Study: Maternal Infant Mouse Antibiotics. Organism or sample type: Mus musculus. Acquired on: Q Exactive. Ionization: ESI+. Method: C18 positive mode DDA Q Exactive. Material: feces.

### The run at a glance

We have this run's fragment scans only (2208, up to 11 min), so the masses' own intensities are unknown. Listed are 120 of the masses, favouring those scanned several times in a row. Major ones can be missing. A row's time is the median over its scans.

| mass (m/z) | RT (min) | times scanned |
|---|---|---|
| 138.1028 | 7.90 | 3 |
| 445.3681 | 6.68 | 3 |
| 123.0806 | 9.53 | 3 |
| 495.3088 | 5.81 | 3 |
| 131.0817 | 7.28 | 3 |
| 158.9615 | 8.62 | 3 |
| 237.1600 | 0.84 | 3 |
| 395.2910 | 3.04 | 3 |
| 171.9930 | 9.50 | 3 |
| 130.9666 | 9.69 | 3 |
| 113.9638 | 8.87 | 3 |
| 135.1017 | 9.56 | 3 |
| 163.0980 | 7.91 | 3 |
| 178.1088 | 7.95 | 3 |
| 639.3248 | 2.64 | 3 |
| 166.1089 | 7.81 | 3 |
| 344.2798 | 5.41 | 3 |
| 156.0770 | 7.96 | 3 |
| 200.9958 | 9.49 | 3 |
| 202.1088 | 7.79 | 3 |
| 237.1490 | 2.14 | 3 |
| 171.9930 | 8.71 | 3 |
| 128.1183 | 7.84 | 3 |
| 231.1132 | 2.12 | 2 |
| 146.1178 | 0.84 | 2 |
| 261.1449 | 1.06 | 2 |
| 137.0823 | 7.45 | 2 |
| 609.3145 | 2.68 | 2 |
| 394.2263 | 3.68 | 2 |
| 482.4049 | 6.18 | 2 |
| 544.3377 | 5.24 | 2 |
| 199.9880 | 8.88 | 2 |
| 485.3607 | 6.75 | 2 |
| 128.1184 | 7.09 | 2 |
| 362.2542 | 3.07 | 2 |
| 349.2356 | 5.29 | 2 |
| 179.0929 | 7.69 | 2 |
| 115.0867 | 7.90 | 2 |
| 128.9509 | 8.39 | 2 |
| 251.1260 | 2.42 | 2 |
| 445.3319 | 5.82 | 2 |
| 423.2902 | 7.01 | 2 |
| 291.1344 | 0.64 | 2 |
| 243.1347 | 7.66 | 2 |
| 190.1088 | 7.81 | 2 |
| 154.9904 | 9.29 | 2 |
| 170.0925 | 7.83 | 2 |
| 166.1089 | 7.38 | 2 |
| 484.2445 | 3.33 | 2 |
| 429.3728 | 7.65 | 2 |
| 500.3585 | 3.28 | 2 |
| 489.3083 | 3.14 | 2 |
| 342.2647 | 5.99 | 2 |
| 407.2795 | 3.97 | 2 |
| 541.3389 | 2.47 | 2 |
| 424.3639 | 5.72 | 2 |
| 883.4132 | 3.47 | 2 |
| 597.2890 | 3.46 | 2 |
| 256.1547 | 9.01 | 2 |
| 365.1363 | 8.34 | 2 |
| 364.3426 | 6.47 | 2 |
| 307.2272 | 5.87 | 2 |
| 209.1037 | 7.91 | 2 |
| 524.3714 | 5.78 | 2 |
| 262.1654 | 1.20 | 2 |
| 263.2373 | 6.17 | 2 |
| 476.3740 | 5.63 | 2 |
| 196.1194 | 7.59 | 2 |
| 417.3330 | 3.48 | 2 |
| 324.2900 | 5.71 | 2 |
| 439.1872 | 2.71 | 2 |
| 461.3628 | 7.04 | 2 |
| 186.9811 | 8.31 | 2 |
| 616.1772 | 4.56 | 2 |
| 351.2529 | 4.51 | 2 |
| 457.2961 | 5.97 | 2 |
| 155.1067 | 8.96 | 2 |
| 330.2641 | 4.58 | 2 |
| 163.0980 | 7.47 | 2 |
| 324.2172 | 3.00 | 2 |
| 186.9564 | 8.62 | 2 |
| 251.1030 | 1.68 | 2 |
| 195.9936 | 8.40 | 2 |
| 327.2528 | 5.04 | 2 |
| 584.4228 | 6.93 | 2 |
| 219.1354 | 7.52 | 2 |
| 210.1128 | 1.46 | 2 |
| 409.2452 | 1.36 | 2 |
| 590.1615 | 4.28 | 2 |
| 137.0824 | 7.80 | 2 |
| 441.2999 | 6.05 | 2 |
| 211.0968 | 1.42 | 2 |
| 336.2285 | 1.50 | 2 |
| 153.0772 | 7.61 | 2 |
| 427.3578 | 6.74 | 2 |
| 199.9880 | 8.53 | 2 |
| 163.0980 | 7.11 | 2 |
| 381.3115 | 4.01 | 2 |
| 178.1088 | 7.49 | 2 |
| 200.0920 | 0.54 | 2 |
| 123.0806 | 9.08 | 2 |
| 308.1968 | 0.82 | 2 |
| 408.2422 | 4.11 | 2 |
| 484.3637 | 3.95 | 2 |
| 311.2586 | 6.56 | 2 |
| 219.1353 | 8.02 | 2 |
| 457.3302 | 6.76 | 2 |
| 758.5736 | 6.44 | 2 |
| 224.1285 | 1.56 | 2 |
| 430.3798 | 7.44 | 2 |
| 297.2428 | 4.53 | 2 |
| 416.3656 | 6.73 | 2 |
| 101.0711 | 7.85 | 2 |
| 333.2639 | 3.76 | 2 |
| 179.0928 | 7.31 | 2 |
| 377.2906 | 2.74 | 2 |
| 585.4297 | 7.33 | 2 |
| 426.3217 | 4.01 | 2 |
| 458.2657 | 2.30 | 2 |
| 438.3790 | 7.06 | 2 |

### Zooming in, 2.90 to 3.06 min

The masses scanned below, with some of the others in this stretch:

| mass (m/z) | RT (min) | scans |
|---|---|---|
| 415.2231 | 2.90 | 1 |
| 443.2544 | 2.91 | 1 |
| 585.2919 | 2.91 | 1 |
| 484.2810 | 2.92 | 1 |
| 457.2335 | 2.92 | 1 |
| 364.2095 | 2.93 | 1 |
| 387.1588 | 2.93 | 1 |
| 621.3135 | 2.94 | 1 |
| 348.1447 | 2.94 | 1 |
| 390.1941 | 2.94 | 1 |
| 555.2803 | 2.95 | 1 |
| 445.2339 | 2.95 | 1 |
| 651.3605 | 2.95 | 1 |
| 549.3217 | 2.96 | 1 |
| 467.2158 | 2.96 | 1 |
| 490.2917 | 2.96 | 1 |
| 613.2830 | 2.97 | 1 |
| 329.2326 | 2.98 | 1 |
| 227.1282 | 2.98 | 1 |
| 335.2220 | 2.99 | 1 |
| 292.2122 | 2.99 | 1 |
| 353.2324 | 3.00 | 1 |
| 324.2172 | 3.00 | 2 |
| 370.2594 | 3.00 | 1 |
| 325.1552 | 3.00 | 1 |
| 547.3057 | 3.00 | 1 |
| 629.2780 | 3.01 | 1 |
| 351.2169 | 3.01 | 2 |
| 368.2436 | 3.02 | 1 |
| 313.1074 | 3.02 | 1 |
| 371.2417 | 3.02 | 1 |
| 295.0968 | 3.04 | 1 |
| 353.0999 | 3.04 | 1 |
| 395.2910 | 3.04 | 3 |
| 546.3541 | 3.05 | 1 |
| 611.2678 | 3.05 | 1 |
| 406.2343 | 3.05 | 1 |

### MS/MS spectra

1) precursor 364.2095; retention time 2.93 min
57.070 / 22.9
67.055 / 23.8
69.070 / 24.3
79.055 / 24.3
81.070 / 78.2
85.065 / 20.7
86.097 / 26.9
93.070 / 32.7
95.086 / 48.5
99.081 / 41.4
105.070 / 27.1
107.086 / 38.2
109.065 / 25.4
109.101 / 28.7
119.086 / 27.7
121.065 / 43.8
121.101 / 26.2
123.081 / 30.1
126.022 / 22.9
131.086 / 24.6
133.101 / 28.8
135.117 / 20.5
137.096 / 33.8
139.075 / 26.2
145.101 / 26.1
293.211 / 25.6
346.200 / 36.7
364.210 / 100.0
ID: Precursor loses H2O to 346.200. Likely formula C18H31NO5 ([M+Na]+, ion C18H31NNaO5+). A better scan would help confirm this.

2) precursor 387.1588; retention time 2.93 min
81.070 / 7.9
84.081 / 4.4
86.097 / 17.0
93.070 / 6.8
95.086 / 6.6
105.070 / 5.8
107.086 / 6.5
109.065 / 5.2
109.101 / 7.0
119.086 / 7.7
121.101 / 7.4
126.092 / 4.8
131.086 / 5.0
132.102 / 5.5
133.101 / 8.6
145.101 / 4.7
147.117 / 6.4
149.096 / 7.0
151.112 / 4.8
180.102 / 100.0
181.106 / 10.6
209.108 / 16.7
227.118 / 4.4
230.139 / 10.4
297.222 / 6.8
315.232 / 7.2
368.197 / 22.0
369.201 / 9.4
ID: Low-mass fragments fit 133.101 C10H13+, 119.086 C9H11+, 109.101 C8H13+, 86.097 C5H12N+, 81.070 C6H9+. Often a marker: 86.097 (leucine or isoleucine immonium); isomers are possible. Candidate ion formulas, none certain: C20H24ClN4O2+, score 0.30; C17H27N2O6S+, score 0.26. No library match.

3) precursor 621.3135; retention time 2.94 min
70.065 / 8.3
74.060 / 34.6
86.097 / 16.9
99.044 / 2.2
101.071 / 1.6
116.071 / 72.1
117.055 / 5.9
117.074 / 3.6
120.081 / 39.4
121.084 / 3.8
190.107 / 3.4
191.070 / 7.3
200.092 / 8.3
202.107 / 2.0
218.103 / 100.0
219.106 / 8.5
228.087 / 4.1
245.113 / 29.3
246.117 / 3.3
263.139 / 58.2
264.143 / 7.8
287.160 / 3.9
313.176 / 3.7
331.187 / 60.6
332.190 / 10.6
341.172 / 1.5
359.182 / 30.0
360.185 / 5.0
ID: Likely formula C30H44N4O10 ([M+H]+, ion C30H45N4O10+).

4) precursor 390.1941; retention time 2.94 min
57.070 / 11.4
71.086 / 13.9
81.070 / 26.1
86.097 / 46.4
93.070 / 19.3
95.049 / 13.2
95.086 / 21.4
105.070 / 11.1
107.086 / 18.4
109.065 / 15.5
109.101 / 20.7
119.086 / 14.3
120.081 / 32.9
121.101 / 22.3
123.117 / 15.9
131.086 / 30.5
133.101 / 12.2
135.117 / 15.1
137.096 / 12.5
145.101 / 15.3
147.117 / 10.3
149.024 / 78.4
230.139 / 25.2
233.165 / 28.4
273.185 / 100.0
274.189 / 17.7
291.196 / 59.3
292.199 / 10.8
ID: Low-mass fragments fit 131.086 C10H11+, 120.081 C8H10N+, 95.086 C7H11+, 86.097 C5H12N+, 81.070 C6H9+. Often a marker: 120.081 (phenylalanine immonium), 86.097 (leucine or isoleucine immonium); isomers are possible. No formula scored well. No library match.

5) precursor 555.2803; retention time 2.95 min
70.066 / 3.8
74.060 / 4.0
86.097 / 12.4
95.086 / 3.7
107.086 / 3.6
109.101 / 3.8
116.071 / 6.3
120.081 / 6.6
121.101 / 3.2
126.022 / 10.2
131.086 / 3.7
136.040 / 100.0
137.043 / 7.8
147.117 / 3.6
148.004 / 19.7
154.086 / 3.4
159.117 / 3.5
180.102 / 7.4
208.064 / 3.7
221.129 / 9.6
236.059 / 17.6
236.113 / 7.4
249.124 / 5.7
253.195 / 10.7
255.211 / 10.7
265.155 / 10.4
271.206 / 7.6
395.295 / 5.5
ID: Tentative composition C26H45NNaO8S+. The selected precursor is its M+1 isotope peak.

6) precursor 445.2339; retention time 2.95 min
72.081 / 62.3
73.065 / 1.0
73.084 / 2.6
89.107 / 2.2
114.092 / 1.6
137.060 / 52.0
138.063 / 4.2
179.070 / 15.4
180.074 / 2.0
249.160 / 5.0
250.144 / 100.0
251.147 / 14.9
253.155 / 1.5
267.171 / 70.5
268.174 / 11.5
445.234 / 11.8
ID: Tentatively JBIR-94, COc1cc(CCC(=O)NCCCCNC(=O)CCc2ccc(O)c(OC)c2)ccc1O (C24H32N2O6, [M+H]+). Class: Phenols.
Structure candidates for C24H32N2O6 [M+H]+, most likely first: 0.70 JBIR-94, COc1cc(CCC(=O)NCCCCNC(=O)CCc2ccc(O)c(OC)c2)ccc1O; 0.30 other

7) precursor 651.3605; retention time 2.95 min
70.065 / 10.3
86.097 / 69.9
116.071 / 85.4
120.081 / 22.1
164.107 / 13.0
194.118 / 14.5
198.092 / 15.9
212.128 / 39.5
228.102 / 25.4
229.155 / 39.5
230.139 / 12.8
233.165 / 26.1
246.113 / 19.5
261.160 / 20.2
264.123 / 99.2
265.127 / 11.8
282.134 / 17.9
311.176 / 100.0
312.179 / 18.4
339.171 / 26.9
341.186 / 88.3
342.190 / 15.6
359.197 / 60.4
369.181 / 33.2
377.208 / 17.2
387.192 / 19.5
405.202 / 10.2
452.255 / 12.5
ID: Tentative composition C32H51N4O10+.

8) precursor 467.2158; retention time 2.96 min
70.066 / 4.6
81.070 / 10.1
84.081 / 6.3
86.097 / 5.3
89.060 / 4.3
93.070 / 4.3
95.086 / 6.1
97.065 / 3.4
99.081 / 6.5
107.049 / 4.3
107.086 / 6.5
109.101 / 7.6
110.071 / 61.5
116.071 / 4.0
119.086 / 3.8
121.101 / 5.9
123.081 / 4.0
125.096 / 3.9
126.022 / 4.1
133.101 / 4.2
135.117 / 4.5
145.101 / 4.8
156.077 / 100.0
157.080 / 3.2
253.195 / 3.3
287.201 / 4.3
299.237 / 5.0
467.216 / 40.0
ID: Elutes with scan 6, and the two masses fit one molecule, C24H32N2O6, as [M+H]+ there and [M+Na]+ here. That would make the ion C24H32N2NaO6+.

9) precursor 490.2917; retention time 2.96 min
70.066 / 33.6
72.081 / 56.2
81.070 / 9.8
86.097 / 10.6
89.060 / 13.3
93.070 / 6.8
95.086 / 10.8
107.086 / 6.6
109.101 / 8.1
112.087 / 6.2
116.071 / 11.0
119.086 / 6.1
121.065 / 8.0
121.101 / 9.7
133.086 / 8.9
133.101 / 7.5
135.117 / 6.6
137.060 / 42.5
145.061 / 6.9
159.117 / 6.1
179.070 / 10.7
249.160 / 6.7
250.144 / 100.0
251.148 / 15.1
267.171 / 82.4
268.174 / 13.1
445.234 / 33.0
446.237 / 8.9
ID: Precursor loses C2H7N to 445.234. Tentative composition C26H40N3O6+.

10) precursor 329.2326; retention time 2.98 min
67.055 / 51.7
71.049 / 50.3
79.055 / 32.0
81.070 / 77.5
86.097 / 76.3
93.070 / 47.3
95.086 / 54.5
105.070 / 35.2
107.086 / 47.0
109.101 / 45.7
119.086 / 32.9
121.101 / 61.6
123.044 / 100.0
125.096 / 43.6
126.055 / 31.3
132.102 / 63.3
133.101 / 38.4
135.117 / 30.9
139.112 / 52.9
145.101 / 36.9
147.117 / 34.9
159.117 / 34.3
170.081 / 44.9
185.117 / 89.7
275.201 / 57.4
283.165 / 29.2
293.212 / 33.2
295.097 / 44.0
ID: Precursor loses 2 H2O to 293.212, 3 H2O to 275.201. Low-mass fragments fit 139.112 C9H15O+, 123.044 C7H7O2+, 95.086 C7H11+, 86.097 C5H12N+, 81.070 C6H9+. Often a marker: 86.097 (leucine or isoleucine immonium); isomers are possible. No formula scored well. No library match.

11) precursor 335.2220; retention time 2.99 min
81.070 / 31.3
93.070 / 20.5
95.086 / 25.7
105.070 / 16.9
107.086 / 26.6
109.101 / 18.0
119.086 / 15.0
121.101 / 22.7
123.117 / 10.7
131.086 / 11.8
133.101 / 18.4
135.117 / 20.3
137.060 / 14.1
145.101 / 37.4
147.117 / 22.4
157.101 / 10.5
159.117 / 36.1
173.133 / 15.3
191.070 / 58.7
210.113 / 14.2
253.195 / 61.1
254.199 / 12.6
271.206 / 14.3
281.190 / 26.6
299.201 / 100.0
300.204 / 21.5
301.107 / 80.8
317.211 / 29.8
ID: Ion formula C20H31O4+; adduct and structure open.

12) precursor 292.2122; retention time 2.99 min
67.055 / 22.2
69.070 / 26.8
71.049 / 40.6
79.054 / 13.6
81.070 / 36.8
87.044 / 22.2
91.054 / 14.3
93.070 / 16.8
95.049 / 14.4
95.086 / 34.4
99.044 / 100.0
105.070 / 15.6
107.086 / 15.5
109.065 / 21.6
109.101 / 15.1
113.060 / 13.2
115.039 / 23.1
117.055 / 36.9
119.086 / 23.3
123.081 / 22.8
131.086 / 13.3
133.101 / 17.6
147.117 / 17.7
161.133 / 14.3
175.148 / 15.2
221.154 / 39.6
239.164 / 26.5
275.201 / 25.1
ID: Tentatively the lipid FA 14:1;O3 (C14H26O5, [M+NH4]+).

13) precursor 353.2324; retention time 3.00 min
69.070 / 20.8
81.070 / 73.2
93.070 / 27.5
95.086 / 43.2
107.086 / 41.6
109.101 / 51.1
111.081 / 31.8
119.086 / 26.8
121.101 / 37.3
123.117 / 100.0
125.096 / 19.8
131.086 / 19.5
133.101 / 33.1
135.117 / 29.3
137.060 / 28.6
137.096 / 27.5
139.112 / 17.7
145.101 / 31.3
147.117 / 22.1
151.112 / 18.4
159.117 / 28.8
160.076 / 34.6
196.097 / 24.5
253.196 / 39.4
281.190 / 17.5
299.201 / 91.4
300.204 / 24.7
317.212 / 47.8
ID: Formula only (level 4): ion C20H33O5+; adduct uncertain.

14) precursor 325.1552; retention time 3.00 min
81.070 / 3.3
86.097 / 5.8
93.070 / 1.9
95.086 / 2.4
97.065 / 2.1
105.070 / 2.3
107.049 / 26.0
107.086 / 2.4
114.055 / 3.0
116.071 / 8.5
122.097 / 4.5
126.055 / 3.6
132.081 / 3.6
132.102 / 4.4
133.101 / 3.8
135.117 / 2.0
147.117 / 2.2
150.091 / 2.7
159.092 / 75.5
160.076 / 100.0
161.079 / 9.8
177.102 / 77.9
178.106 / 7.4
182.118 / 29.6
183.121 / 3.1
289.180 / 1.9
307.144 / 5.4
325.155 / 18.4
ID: Tentatively O=C(CCc1ccc(O)cc1)NCCc1c[nH]c2ccc(O)cc12 (C19H20N2O3, [M+H]+). Class: Indoles and derivatives.
Structure candidates for C19H20N2O3 [M+H]+, most likely first: 0.55 O=C(CCc1ccc(O)cc1)NCCc1c[nH]c2ccc(O)cc12; 0.45 other

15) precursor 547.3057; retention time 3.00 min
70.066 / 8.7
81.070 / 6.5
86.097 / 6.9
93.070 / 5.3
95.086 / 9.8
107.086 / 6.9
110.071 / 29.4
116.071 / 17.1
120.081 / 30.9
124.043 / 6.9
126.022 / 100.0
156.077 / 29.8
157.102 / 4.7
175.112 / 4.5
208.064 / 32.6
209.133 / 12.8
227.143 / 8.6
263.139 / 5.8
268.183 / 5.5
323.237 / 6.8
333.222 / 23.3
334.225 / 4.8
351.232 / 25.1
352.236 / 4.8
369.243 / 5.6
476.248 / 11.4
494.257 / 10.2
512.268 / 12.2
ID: Precursor loses H2O + NH3 to 512.268. Tentative composition C26H47N2O8S+.
Structure candidates for C26H43NO8S [M+NH4]+, most likely first: 0.14 CC(C=CC(=O)NCCS(=O)(=O)O)C1CCC2C3C(O)C(O)C4CC(O)CCC4(C)C3CC(O)C12C; 0.86 other

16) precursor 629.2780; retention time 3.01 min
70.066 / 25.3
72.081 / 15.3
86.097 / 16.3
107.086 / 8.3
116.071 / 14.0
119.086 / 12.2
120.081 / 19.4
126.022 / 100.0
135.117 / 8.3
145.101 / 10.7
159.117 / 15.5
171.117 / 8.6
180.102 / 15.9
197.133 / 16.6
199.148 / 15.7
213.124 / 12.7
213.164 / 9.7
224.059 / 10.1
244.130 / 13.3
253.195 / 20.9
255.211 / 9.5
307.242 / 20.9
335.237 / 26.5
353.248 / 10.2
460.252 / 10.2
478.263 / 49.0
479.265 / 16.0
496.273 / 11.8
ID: Likely formula C26H45NO11S2 ([M+NH4]+, ion C26H49N2O11S2+). Class: Steroids and steroid derivatives.

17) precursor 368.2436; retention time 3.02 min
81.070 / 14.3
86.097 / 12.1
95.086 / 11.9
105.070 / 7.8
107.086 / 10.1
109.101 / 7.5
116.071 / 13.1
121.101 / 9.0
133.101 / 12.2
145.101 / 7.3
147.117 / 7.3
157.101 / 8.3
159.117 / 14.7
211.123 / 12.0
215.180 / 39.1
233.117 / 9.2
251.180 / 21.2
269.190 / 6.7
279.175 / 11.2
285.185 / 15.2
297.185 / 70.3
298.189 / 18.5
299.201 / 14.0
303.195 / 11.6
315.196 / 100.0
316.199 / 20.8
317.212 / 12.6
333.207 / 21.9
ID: Likely formula C20H30O5 ([M+NH4]+, ion C20H34NO5+).

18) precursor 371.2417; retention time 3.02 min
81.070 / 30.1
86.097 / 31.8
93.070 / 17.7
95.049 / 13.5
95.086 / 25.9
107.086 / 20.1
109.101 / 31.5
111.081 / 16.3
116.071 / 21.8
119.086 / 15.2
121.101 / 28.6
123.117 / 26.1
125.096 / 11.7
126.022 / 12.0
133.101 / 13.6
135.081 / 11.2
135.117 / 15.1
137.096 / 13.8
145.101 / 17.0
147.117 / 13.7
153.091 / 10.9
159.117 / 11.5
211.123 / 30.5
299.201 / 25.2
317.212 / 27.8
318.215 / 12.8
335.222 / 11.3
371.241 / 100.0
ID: Low-mass fragments fit 123.117 C9H15+, 109.101 C8H13+, 95.086 C7H11+, 86.097 C5H12N+, 81.070 C6H9+. Often a marker: 86.097 (leucine or isoleucine immonium); isomers are possible. No formula scored well. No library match.

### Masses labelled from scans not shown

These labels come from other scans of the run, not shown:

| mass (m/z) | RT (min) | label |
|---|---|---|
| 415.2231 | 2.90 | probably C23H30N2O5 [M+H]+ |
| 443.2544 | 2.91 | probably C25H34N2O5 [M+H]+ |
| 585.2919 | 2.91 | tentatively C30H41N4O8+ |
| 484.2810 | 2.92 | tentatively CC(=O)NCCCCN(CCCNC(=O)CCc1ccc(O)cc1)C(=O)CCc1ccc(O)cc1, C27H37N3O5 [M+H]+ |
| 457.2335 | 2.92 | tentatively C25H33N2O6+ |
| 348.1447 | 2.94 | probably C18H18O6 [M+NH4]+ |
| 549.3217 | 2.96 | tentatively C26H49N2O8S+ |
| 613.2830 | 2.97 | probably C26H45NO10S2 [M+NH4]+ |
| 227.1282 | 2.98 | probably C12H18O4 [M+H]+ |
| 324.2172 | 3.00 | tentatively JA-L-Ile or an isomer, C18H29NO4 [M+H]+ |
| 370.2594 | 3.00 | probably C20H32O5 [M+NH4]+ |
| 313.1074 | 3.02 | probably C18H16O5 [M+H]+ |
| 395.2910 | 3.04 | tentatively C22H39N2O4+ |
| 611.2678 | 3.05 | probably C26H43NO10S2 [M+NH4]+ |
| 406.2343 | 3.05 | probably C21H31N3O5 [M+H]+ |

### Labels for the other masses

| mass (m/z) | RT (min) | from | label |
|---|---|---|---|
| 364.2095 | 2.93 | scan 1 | probably C18H31NO5 [M+Na]+ |
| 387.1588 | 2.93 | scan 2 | no label |
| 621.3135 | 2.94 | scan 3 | probably C30H44N4O10 [M+H]+ |
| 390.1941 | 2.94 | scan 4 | no label |
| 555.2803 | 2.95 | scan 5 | perhaps an isotope peak of C26H45NNaO8S+ |
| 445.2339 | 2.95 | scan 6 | tentatively JBIR-94, C24H32N2O6 [M+H]+ |
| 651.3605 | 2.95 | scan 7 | tentatively C32H51N4O10+ |
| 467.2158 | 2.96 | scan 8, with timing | probably [M+Na]+ of the molecule that gives 445.2339 (tentatively JBIR-94) |
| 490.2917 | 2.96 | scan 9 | tentatively C26H40N3O6+ |
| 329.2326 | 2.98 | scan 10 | no label |
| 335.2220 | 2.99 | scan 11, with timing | probably [M+H-H2O]+ of the molecule that gives 370.2594 (C20H32O5) |
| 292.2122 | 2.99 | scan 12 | tentatively FA 14:1;O3, C14H26O5 [M+NH4]+ |
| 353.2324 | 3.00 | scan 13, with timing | probably [M+H]+ of the molecule that gives 370.2594 (C20H32O5) |
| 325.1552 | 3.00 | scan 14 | tentatively O=C(CCc1ccc(O)cc1)NCCc1c[nH]c2ccc(O)cc12, C19H20N2O3 [M+H]+ |
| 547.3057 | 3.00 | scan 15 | tentatively C26H47N2O8S+ |
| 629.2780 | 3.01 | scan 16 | probably C26H45NO11S2 [M+NH4]+ |
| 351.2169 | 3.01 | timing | probably [M+H]+ of the molecule that gives 368.2436 (C20H30O5) |
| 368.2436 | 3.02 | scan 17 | probably C20H30O5 [M+NH4]+ |
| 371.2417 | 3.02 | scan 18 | no label |
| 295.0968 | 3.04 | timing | probably [M+H-H2O]+ of the molecule that gives 313.1074 (C18H16O5) |
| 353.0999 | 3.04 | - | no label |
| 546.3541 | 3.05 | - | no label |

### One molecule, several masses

- At 2.95 min, 2 masses probably come from one molecule, tentatively JBIR-94 (C24H32N2O6): 445.2339 [M+H]+ and 467.2158 [M+Na]+.
- At 3.00 min, 3 masses probably come from one molecule, C20H32O5: 370.2594 [M+NH4]+, 353.2324 [M+H]+ and 335.2220 [M+H-H2O]+.
- At 3.02 min, 2 masses probably come from one molecule, C20H30O5: 368.2436 [M+NH4]+ and 351.2169 [M+H]+.
- At 3.02 min, 2 masses probably come from one molecule, C18H16O5: 313.1074 [M+H]+ and 295.0968 [M+H-H2O]+.